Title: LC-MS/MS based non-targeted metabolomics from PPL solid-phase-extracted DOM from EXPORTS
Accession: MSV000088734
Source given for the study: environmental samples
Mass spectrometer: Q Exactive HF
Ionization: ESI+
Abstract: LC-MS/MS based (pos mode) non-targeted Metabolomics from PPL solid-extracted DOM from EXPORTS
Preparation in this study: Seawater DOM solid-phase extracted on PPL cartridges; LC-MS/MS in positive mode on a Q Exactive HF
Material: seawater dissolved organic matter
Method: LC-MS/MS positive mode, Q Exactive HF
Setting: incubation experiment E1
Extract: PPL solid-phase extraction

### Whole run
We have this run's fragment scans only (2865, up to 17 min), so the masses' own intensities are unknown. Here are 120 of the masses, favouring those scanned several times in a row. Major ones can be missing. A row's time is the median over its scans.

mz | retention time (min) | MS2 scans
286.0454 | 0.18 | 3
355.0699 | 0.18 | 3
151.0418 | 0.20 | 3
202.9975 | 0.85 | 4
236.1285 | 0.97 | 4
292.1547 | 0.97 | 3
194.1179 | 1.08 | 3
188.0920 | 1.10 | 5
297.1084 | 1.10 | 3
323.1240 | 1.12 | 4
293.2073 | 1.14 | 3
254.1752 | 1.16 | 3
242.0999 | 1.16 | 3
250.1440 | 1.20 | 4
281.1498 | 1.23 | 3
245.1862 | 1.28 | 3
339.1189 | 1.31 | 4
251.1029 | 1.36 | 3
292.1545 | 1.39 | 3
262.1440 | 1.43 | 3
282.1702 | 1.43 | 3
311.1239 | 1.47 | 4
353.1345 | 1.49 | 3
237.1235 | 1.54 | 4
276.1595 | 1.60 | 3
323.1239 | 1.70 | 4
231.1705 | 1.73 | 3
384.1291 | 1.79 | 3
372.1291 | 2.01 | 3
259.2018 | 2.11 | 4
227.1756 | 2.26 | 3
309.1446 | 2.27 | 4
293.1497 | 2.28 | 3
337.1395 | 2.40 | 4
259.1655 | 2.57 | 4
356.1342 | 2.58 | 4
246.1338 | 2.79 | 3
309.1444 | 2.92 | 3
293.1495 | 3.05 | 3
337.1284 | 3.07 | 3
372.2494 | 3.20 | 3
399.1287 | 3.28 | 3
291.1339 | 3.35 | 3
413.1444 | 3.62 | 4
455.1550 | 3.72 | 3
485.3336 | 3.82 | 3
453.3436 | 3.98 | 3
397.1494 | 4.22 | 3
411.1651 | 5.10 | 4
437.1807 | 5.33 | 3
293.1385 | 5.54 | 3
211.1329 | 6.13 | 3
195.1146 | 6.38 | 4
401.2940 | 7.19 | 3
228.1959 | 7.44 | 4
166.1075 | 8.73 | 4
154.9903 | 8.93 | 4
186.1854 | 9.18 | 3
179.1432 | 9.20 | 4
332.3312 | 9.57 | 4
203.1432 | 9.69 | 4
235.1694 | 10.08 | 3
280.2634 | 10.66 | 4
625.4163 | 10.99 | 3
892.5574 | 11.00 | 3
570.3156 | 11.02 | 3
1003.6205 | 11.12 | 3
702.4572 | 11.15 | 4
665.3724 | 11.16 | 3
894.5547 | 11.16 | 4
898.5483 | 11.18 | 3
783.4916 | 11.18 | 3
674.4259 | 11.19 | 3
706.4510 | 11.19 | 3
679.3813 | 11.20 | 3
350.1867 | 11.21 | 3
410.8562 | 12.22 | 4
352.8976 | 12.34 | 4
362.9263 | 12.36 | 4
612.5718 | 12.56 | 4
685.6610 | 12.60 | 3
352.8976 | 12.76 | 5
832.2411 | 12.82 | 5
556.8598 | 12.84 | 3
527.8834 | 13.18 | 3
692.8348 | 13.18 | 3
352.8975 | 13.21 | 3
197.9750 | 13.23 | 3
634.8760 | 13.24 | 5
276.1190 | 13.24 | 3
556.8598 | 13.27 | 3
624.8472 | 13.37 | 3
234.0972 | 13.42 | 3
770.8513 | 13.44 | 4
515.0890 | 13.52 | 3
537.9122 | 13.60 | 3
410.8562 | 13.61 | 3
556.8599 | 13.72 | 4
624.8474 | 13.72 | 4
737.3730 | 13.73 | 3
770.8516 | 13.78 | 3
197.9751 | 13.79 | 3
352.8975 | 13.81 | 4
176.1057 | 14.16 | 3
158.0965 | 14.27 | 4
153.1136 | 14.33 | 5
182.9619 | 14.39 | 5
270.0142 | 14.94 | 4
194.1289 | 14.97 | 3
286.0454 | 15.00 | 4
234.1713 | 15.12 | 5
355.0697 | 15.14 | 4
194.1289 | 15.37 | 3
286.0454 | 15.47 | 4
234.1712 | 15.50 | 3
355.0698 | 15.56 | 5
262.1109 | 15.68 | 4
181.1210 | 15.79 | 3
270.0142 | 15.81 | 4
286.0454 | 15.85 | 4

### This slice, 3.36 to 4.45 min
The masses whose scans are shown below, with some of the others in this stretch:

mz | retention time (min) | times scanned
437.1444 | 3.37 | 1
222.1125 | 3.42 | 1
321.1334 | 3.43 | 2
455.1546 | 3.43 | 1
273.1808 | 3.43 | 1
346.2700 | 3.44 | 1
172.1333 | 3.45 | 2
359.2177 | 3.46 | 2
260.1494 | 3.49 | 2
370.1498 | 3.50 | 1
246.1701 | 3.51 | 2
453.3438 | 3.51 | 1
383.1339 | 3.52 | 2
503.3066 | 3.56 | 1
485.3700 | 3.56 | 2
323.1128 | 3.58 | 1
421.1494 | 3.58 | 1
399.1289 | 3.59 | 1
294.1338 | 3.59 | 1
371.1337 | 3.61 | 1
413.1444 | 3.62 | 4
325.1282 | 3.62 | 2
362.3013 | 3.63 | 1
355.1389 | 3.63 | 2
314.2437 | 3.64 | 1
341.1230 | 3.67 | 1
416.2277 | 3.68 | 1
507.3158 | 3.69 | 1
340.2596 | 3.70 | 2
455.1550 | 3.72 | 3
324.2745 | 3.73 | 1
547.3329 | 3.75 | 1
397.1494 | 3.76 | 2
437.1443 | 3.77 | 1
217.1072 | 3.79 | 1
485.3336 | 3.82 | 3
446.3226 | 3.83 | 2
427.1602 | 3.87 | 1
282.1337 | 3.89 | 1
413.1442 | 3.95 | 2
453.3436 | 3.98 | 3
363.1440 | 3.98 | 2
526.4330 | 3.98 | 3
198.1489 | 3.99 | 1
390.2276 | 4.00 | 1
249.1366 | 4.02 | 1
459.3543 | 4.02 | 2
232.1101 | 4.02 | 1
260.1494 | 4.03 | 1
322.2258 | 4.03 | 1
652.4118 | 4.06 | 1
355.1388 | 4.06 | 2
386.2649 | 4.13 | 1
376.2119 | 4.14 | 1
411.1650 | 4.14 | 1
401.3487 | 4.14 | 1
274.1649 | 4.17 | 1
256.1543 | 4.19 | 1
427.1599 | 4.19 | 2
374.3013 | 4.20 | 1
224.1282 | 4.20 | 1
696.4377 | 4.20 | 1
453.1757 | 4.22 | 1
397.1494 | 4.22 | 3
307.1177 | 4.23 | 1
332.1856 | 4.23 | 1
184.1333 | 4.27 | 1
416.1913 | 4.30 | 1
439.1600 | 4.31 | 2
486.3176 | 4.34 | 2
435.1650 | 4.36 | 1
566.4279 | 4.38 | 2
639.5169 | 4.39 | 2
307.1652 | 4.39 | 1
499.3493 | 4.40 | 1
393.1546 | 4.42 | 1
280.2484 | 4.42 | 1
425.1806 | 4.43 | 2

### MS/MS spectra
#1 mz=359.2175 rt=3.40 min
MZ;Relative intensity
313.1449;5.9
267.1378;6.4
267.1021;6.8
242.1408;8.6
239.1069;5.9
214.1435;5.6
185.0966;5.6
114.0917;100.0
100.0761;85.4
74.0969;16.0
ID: Likely formula C17H30N2O6 ([M+H]+, ion C17H31N2O6+). A better scan would help confirm this. Estimated probability 0.92.
Ranked candidates for C17H30N2O6 [M+H]+:
  O=C(O)CCCCNC(=O)CCCCCNC(=O)CCCCC(=O)O (in silico): 0.16
  none of these: 0.84
Peak assignments:
  74.0969 C4H12N+
  100.0761 C5H10NO+
  114.0917 C6H12NO+
  185.0966 C13H13O+
  214.1435 C11H20NO3+

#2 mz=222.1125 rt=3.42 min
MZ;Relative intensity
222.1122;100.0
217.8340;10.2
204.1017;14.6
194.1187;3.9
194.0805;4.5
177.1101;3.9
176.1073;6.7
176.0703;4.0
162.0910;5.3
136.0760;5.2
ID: Likely formula C12H15NO3 ([M+H]+, ion C12H16NO3+). Estimated probability 0.72.
Peak assignments:
  136.0760 C8H10NO+ (C4H6O2 lost)
  162.0910 C10H12NO+ (C2H4O2 lost)
  176.0703 C10H10NO2+ (C2H6O lost)
  176.1073 C11H14NO+ (CH2O2 lost)
  194.1187 C11H16NO2+ (CO lost)
  204.1017 C12H14NO2+ (H2O lost)
  222.1122 C12H16NO3+ (precursor)

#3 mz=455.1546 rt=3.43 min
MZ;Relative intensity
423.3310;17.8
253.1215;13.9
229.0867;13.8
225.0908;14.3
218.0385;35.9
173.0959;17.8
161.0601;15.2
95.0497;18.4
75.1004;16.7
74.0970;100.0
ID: Ion formula probably C21H27O11+. Another ion of the same compound would help confirm this.

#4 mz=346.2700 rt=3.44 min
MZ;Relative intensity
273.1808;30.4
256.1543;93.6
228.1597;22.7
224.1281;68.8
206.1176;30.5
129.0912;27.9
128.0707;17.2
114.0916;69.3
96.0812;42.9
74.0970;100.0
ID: Ion formula probably C17H36N3O4+. A better scan would help confirm this. Estimated probability 0.82.
Peak assignments:
  74.0970 C4H12N+
  96.0812 C6H10N+
  114.0916 C6H12NO+
  128.0707 C6H10NO2+
  129.0912 C7H13O2+
  228.1597 C12H22NO3+

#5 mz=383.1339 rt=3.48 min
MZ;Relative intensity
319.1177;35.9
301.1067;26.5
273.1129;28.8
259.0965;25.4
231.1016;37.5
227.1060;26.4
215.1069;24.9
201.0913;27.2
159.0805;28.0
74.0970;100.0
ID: Likely formula C18H22O9 ([M+H]+, ion C18H23O9+). Estimated probability 0.94.
Peak assignments:
  159.0805 C11H11O+
  201.0913 C13H13O2+
  215.1069 C14H15O2+
  231.1016 C14H15O3+
  259.0965 C15H15O4+
  273.1129 C16H17O4+
  319.1177 C17H19O6+ (CH2O2 + H2O lost)

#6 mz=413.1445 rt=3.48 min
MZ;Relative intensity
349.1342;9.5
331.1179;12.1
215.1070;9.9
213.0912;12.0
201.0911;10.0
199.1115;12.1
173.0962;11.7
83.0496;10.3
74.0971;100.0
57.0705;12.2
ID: Likely formula C19H24O10 ([M+H]+, ion C19H25O10+). Some main peaks are unassigned, so the spectrum may be mixed.

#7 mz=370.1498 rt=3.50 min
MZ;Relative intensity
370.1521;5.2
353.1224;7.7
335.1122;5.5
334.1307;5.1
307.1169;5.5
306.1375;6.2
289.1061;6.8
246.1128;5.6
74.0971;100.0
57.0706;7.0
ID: Ion formula probably C17H24NO8+. Estimated probability 0.81.
Peak assignments:
  57.0706 C4H9+
  74.0971 C4H12N+
  246.1128 C14H16NO3+
  370.1521 C17H24NO8+ (precursor)

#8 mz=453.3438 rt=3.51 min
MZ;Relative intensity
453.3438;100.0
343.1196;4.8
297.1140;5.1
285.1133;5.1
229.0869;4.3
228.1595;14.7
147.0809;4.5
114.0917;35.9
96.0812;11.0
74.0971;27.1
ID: Likely formula C24H44N4O4 ([M+H]+, ion C24H45N4O4+). A better scan would help confirm this. Estimated probability 0.73.
Ranked candidates for C24H44N4O4 [M+H]+:
  O=C1CCCCCNC(=O)CCCCCNC(=O)CCCCCNC(=O)CCCCCN1: 0.16
  none of these: 0.84
Peak assignments:
  74.0971 C4H12N+
  96.0812 C6H10N+
  114.0917 C6H12NO+
  147.0809 C10H11O+
  228.1595 C12H22NO3+
  229.0869 C14H13O3+
  453.3438 C24H45N4O4+ (precursor)

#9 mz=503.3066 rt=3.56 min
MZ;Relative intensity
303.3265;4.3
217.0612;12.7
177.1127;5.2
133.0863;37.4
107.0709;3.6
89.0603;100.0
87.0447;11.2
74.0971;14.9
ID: [M+H]+ of C22H46O12, probably undecaethylene glycol, OCCOCCOCCOCCOCCOCCOCCOCCOCCOCCOCCO. Estimated probability 0.84.
Ranked candidates for C22H46O12 [M+H]+:
  undecaethylene glycol, OCCOCCOCCOCCOCCOCCOCCOCCOCCOCCOCCO: 0.84
  none of these: 0.16
Peak assignments:
  87.0447 C4H7O2+
  89.0603 C4H9O2+ (*CCOCCO)
  133.0863 C6H13O3+ (*CCOCCOCCO)
  177.1127 C8H17O4+ (*CCOCCOCCOCCO)

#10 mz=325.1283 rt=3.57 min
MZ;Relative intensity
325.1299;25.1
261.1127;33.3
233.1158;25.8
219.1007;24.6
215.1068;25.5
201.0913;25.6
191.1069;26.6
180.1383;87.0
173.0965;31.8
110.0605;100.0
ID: Likely formula C16H20O7 ([M+H]+, ion C16H21O7+). Estimated probability 0.88.
Peak assignments:
  173.0965 C12H13O+
  191.1069 C12H15O2+
  201.0913 C13H13O2+
  215.1068 C14H15O2+
  261.1127 C15H17O4+ (CH2O2 + H2O lost)
  325.1299 C16H21O7+ (precursor)

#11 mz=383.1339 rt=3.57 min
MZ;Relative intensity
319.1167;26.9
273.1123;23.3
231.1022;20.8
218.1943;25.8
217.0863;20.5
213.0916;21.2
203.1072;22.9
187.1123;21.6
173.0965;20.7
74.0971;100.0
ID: Likely formula C18H22O9 ([M+H]+, ion C18H23O9+). Estimated probability 0.93.
Peak assignments:
  173.0965 C12H13O+
  187.1123 C13H15O+
  203.1072 C13H15O2+
  213.0916 C14H13O2+
  217.0863 C13H13O3+
  231.1022 C14H15O3+
  273.1123 C16H17O4+

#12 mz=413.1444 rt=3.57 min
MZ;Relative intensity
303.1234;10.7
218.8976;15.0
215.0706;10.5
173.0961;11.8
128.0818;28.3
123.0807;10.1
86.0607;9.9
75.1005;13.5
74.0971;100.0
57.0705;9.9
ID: Ion formula probably C19H25O10+. Some main peaks are unassigned, so the spectrum may be mixed.

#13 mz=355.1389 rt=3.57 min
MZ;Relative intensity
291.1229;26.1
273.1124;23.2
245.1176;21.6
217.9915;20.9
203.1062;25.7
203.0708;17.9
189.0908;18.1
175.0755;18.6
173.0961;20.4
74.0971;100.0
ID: Likely formula C17H22O8 ([M+H]+, ion C17H23O8+). Estimated probability 0.92.
Peak assignments:
  173.0961 C12H13O+
  175.0755 C11H11O2+
  189.0908 C12H13O2+
  203.0708 C12H11O3+
  245.1176 C15H17O3+
  273.1124 C16H17O4+
  291.1229 C16H19O5+ (CH2O2 + H2O lost)

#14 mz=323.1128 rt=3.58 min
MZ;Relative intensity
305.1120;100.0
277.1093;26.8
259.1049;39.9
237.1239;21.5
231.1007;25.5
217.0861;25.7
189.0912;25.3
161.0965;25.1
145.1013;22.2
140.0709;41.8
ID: Neutral losses: CH2O2 to 277.1093. Fragments with one fitting formula: 145.1013 C11H13+, 140.0709 C7H10NO2+.

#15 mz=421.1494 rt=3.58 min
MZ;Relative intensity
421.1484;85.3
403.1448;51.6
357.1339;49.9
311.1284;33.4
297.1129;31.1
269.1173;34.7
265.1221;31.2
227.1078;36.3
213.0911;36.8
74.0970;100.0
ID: Ion formula probably C21H25O9+. Estimated probability 0.87.
Peak assignments:
  213.0911 C14H13O2+
  227.1078 C15H15O2+
  269.1173 C17H17O3+
  297.1129 C18H17O4+
  311.1284 C19H19O4+
  357.1339 C20H21O6+ (CH2O2 + H2O lost)
  421.1484 C21H25O9+ (precursor)

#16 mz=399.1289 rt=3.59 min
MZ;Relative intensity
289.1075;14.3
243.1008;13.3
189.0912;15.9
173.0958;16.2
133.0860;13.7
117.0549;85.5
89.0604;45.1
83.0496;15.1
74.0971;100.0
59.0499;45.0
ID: Ion formula probably C18H23O10+. A better scan would help confirm this. Estimated probability 0.87.
Peak assignments:
  59.0499 C3H7O+
  83.0496 C5H7O+
  89.0604 C4H9O2+
  117.0549 C5H9O3+
  133.0860 C6H13O3+
  173.0958 C12H13O+
  189.0912 C12H13O2+
  289.1075 C16H17O5+

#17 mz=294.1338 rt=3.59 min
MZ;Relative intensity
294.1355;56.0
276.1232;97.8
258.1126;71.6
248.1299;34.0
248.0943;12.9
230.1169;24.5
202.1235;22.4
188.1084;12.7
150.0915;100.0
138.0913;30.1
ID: Likely formula C15H19NO5 ([M+H]+, ion C15H20NO5+). Estimated probability 0.80.
Peak assignments:
  138.0913 C8H12NO+
  150.0915 C9H12NO+
  188.1084 C12H14NO+
  202.1235 C13H16NO+ (C2H4O4 lost)
  248.1299 C14H18NO3+ (CH2O2 lost)
  258.1126 C15H16NO3+ (2 H2O lost)
  276.1232 C15H18NO4+ (H2O lost)
  294.1355 C15H20NO5+ (precursor)

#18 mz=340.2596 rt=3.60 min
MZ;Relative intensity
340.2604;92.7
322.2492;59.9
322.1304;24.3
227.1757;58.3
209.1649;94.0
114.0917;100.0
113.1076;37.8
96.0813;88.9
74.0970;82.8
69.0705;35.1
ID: [M+H]+ of C18H33N3O3, probably O=C1CCCCCNC(=O)CCCCCNC(=O)CCCCCN1. Estimated probability 0.70.
Ranked candidates for C18H33N3O3 [M+H]+:
  O=C1CCCCCNC(=O)CCCCCNC(=O)CCCCCN1: 0.70
  none of these: 0.30
Peak assignments:
  69.0705 C5H9+
  74.0970 C4H12N+
  96.0813 C6H10N+
  113.1076 C6H13N2+
  114.0917 C6H12NO+
  209.1649 C12H21N2O+
  227.1757 C12H23N2O2+
  322.2492 C18H32N3O2+ (H2O lost)
  340.2604 C18H34N3O3+ (precursor)

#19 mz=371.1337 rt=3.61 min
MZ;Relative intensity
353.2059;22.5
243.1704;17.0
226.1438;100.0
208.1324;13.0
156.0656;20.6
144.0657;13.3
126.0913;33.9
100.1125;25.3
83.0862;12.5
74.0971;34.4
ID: Ion formula probably C17H23O9+. A better scan would help confirm this. Some main peaks are unassigned, so the spectrum may be mixed.

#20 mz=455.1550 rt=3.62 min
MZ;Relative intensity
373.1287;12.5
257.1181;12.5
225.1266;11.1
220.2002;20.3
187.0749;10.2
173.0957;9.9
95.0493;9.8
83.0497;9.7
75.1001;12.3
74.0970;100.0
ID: Ion formula probably C21H27O11+. Another ion of the same compound would help confirm this. Some main peaks are unassigned, so the spectrum may be mixed.

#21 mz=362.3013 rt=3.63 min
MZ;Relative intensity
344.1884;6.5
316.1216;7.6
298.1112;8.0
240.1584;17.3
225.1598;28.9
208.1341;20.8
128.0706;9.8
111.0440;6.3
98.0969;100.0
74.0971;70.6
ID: Ranked ion formulas (unconfirmed): C18H40N3O4+, score 0.26. Fragments with one fitting formula: 128.0706 C6H10NO2+, 111.0440 C6H7O2+, 98.0969 C6H12N+, 74.0971 C4H12N+.

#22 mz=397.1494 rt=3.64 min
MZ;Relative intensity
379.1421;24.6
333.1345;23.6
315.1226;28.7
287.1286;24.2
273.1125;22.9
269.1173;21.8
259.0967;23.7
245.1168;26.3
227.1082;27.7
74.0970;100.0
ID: Likely formula C19H24O9 ([M+H]+, ion C19H25O9+). Estimated probability 0.90.
Peak assignments:
  227.1082 C15H15O2+
  259.0967 C15H15O4+
  269.1173 C17H17O3+
  273.1125 C16H17O4+
  287.1286 C17H19O4+
  333.1345 C18H21O6+ (CH2O2 + H2O lost)

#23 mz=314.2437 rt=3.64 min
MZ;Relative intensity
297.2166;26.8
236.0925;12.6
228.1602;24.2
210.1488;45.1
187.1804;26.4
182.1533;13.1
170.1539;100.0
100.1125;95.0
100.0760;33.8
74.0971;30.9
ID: Likely formula C16H31N3O3 ([M+H]+, ion C16H32N3O3+). Estimated probability 0.88.
Peak assignments:
  74.0971 C4H12N+
  100.0760 C5H10NO+
  100.1125 C6H14N+
  170.1539 C10H20NO+
  187.1804 C10H23N2O+
  210.1488 C12H20NO2+
  228.1602 C12H22NO3+ (C4H10N2 lost)

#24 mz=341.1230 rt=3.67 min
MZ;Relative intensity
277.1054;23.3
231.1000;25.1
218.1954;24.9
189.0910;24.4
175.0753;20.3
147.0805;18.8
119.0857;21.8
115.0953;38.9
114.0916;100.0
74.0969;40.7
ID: Likely formula C16H20O8 ([M+H]+, ion C16H21O8+).

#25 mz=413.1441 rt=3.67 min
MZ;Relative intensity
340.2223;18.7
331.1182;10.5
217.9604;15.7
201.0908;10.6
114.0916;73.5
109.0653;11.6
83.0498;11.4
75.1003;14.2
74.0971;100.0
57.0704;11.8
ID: Ion formula C19H25O10+; adduct and structure open. A better scan would help confirm this. Some main peaks are unassigned, so the spectrum may be mixed.

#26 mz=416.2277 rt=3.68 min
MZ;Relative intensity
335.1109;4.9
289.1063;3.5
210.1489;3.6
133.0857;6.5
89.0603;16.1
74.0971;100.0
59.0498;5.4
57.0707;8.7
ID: Ranked ion formulas (unconfirmed): C20H34NO8+, score 0.57. Assuming C20H34NO8+: fragment formulas: 133.0857 C6H13O3+, 89.0603 C4H9O2+, 59.0498 C3H7O+, 57.0707 C4H9+.

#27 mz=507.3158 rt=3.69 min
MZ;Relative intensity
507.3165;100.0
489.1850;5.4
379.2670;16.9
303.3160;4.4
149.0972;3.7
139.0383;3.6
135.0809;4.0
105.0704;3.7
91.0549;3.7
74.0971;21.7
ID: Likely formula C24H44N4O6 ([M+Na]+, ion C24H44N4NaO6+). Another ion of the same compound would help confirm this. Estimated probability 0.85.
Peak assignments:
  74.0971 C4H12N+
  91.0549 C7H7+
  105.0704 C8H9+
  135.0809 C9H11O+
  139.0383 C5H5N3O2+•
  149.0972 C10H13O+
  507.3165 C24H44N4NaO6+ (precursor)

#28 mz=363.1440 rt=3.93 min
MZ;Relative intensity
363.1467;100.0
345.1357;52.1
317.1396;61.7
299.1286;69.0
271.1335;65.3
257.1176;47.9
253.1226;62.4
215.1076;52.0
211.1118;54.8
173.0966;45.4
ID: Likely formula C19H22O7 ([M+H]+, ion C19H23O7+). Estimated probability 0.91.
Ranked candidates for C19H22O7 [M+H]+:
  Nagilactone C, CC(C)c1oc(=O)cc2c1C(O)C1OC(=O)C3(C)C(O)C4OC4C2(C)C13: 0.12
  none of these: 0.88
Peak assignments:
  173.0966 C12H13O+
  211.1118 C15H15O+
  215.1076 C14H15O2+
  253.1226 C17H17O2+
  257.1176 C16H17O3+
  271.1335 C17H19O3+ (C2H4O4 lost)
  299.1286 C18H19O4+ (CH2O2 + H2O lost)
  317.1396 C18H21O5+ (CH2O2 lost)
  363.1467 C19H23O7+ (precursor)

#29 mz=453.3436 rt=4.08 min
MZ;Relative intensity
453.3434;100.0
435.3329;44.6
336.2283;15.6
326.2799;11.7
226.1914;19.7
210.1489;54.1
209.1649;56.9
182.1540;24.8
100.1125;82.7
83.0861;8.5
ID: Ion formula C24H45N4O4+; adduct and structure open. Estimated probability 1.00.
Peak assignments:
  83.0861 C6H11+
  100.1125 C6H14N+
  182.1540 C11H20NO+
  209.1649 C12H21N2O+
  210.1489 C12H20NO2+
  226.1914 C12H24N3O+
  336.2283 C18H30N3O3+
  453.3434 C24H45N4O4+ (precursor)

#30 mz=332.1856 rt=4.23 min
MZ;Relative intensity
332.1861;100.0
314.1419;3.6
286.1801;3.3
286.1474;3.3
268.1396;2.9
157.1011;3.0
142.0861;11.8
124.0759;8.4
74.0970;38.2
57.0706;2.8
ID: Ion formula C19H26NO4+; adduct and structure open. Estimated probability 0.98.
Peak assignments:
  57.0706 C4H9+
  74.0970 C4H12N+
  124.0759 C7H10NO+
  142.0861 C7H12NO2+
  157.1011 C12H13+
  332.1861 C19H26NO4+ (precursor)

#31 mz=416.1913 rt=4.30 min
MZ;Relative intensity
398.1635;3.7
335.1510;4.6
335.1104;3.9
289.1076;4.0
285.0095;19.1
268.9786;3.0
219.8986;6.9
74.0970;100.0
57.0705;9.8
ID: Ranked ion formulas (unconfirmed): C19H30NO9+, score 0.49. Fragments with one fitting formula: 74.0970 C4H12N+, 57.0705 C4H9+.

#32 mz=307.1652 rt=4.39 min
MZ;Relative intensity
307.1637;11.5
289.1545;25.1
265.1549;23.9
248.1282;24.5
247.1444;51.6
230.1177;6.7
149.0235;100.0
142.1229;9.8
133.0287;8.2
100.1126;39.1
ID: Likely formula C16H22N2O4 ([M+H]+, ion C16H23N2O4+). Estimated probability 0.98.
Peak assignments:
  100.1126 C6H14N+
  133.0287 C8H5O2+
  142.1229 C8H16NO+
  149.0235 C8H5O3+
  230.1177 C14H16NO2+ (C2H7NO2 lost)
  247.1444 C14H19N2O2+ (C2H4O2 lost)
  248.1282 C14H18NO3+ (C2H5NO lost)
  265.1549 C14H21N2O3+ (C2H2O lost)
  307.1637 C16H23N2O4+ (precursor)

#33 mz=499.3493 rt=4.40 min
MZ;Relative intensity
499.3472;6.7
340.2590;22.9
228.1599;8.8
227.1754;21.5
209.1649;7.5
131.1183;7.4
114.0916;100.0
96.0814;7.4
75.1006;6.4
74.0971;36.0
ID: Likely formula C25H46N4O6 ([M+H]+, ion C25H47N4O6+). Estimated probability 0.96.
Ranked candidates for C25H46N4O6 [M+H]+:
  COC(=O)CCCCC(=O)NCCCCCC(=O)NCCCCCC(=O)NCCCCCC(N)=O (in silico): 0.14
  none of these: 0.86
Peak assignments:
  74.0971 C4H12N+
  96.0814 C6H10N+
  114.0916 C6H12NO+
  131.1183 C6H15N2O+
  209.1649 C12H21N2O+
  227.1754 C12H23N2O2+
  228.1599 C12H22NO3+
  499.3472 C25H47N4O6+ (precursor)

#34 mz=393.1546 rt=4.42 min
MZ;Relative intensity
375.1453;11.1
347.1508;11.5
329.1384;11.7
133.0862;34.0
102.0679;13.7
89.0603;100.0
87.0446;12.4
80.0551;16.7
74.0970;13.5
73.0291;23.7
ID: Likely formula C20H24O8 ([M+H]+, ion C20H25O8+). Estimated probability 0.91.
Peak assignments:
  73.0291 C3H5O2+
  87.0446 C4H7O2+
  89.0603 C4H9O2+
  133.0862 C6H13O3+
  347.1508 C19H23O6+ (CH2O2 lost)
  375.1453 C20H23O7+ (H2O lost)

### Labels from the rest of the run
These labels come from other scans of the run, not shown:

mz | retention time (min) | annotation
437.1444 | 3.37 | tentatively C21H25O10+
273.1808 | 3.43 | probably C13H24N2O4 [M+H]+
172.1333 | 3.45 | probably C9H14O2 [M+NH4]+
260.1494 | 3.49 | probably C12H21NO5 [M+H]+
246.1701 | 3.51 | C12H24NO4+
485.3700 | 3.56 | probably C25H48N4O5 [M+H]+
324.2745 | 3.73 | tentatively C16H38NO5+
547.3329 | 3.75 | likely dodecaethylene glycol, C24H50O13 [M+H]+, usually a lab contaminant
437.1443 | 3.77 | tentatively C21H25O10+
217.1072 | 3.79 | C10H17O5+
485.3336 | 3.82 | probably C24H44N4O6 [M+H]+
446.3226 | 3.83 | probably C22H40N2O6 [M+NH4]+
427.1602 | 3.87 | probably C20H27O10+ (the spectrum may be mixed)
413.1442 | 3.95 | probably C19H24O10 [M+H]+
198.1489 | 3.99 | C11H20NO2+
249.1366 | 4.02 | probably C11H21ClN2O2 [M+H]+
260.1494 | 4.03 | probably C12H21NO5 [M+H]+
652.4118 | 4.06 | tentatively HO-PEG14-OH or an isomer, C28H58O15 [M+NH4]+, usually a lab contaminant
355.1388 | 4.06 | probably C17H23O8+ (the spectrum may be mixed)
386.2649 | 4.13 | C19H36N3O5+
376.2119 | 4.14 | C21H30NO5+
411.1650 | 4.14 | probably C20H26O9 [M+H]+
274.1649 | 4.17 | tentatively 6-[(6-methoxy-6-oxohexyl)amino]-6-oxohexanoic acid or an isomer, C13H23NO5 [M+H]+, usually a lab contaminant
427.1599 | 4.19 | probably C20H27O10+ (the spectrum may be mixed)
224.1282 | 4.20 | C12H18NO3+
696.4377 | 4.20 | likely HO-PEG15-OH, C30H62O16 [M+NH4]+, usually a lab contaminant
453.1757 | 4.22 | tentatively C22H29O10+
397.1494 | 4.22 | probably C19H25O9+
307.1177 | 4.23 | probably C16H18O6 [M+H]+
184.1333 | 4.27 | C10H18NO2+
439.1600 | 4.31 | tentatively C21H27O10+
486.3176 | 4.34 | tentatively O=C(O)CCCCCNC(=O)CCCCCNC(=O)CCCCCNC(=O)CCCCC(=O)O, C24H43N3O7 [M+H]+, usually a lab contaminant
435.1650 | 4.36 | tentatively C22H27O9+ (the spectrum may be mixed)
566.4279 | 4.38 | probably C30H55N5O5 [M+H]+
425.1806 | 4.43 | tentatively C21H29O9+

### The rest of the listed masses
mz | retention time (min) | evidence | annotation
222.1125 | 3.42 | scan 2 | probably C12H15NO3 [M+H]+
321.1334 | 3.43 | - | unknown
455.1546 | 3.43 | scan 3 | tentatively C21H27O11+
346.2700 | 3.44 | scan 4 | tentatively C17H36N3O4+
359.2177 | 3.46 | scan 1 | probably C17H30N2O6 [M+H]+
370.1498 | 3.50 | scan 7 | tentatively C17H24NO8+
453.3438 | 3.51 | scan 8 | probably C24H44N4O4 [M+H]+
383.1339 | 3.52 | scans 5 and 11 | probably C18H22O9 [M+H]+
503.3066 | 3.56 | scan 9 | likely undecaethylene glycol, C22H46O12 [M+H]+, usually a lab contaminant
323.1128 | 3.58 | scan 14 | unknown
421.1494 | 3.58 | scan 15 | tentatively C21H25O9+
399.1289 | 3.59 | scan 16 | tentatively C18H23O10+
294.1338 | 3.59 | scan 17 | probably C15H19NO5 [M+H]+
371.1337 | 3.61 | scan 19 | tentatively C17H23O9+ (the spectrum may be mixed)
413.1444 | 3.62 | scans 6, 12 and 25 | probably C19H24O10 [M+H]+ (the spectrum may be mixed)
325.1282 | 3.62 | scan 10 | probably C16H20O7 [M+H]+
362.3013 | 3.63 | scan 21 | unknown
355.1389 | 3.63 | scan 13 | probably C17H22O8 [M+H]+
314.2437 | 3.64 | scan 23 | probably C16H31N3O3 [M+H]+
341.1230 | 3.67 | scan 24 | probably C16H20O8 [M+H]+
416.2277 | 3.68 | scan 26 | unknown
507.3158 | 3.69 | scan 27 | probably C24H44N4O6 [M+Na]+
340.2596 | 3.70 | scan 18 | likely O=C1CCCCCNC(=O)CCCCCNC(=O)CCCCCN1, C18H33N3O3 [M+H]+, usually a lab contaminant
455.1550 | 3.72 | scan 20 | tentatively C21H27O11+ (the spectrum may be mixed)
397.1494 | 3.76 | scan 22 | probably C19H24O9 [M+H]+
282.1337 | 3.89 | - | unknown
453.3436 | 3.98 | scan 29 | C24H45N4O4+
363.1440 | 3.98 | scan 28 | probably C19H22O7 [M+H]+
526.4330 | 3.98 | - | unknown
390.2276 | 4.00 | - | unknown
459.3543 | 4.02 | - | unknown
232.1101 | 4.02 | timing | probably [M+H-NH3]+ of the molecule that gives 249.1366 (C11H21ClN2O2)
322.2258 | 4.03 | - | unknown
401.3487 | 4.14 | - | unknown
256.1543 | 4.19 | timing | probably [M+H-H2O]+ of the molecule that gives 274.1649 (C13H23NO5), usually a lab contaminant
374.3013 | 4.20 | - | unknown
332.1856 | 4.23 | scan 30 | C19H26NO4+
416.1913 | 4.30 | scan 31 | unknown
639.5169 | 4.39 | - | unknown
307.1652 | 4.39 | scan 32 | probably C16H22N2O4 [M+H]+
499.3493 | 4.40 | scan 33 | probably C25H46N4O6 [M+H]+
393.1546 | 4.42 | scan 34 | probably C20H24O8 [M+H]+
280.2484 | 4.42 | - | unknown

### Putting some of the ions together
- At 4.02 min, 2 masses probably come from one molecule, C11H21ClN2O2: 249.1366 [M+H]+ and 232.1101 [M+H-NH3]+.
- At 4.17 min, 2 masses probably come from one molecule, tentatively 6-[(6-methoxy-6-oxohexyl)amino]-6-oxohexanoic acid or an isomer (C13H23NO5), usually a lab contaminant: 274.1649 [M+H]+ and 256.1543 [M+H-H2O]+.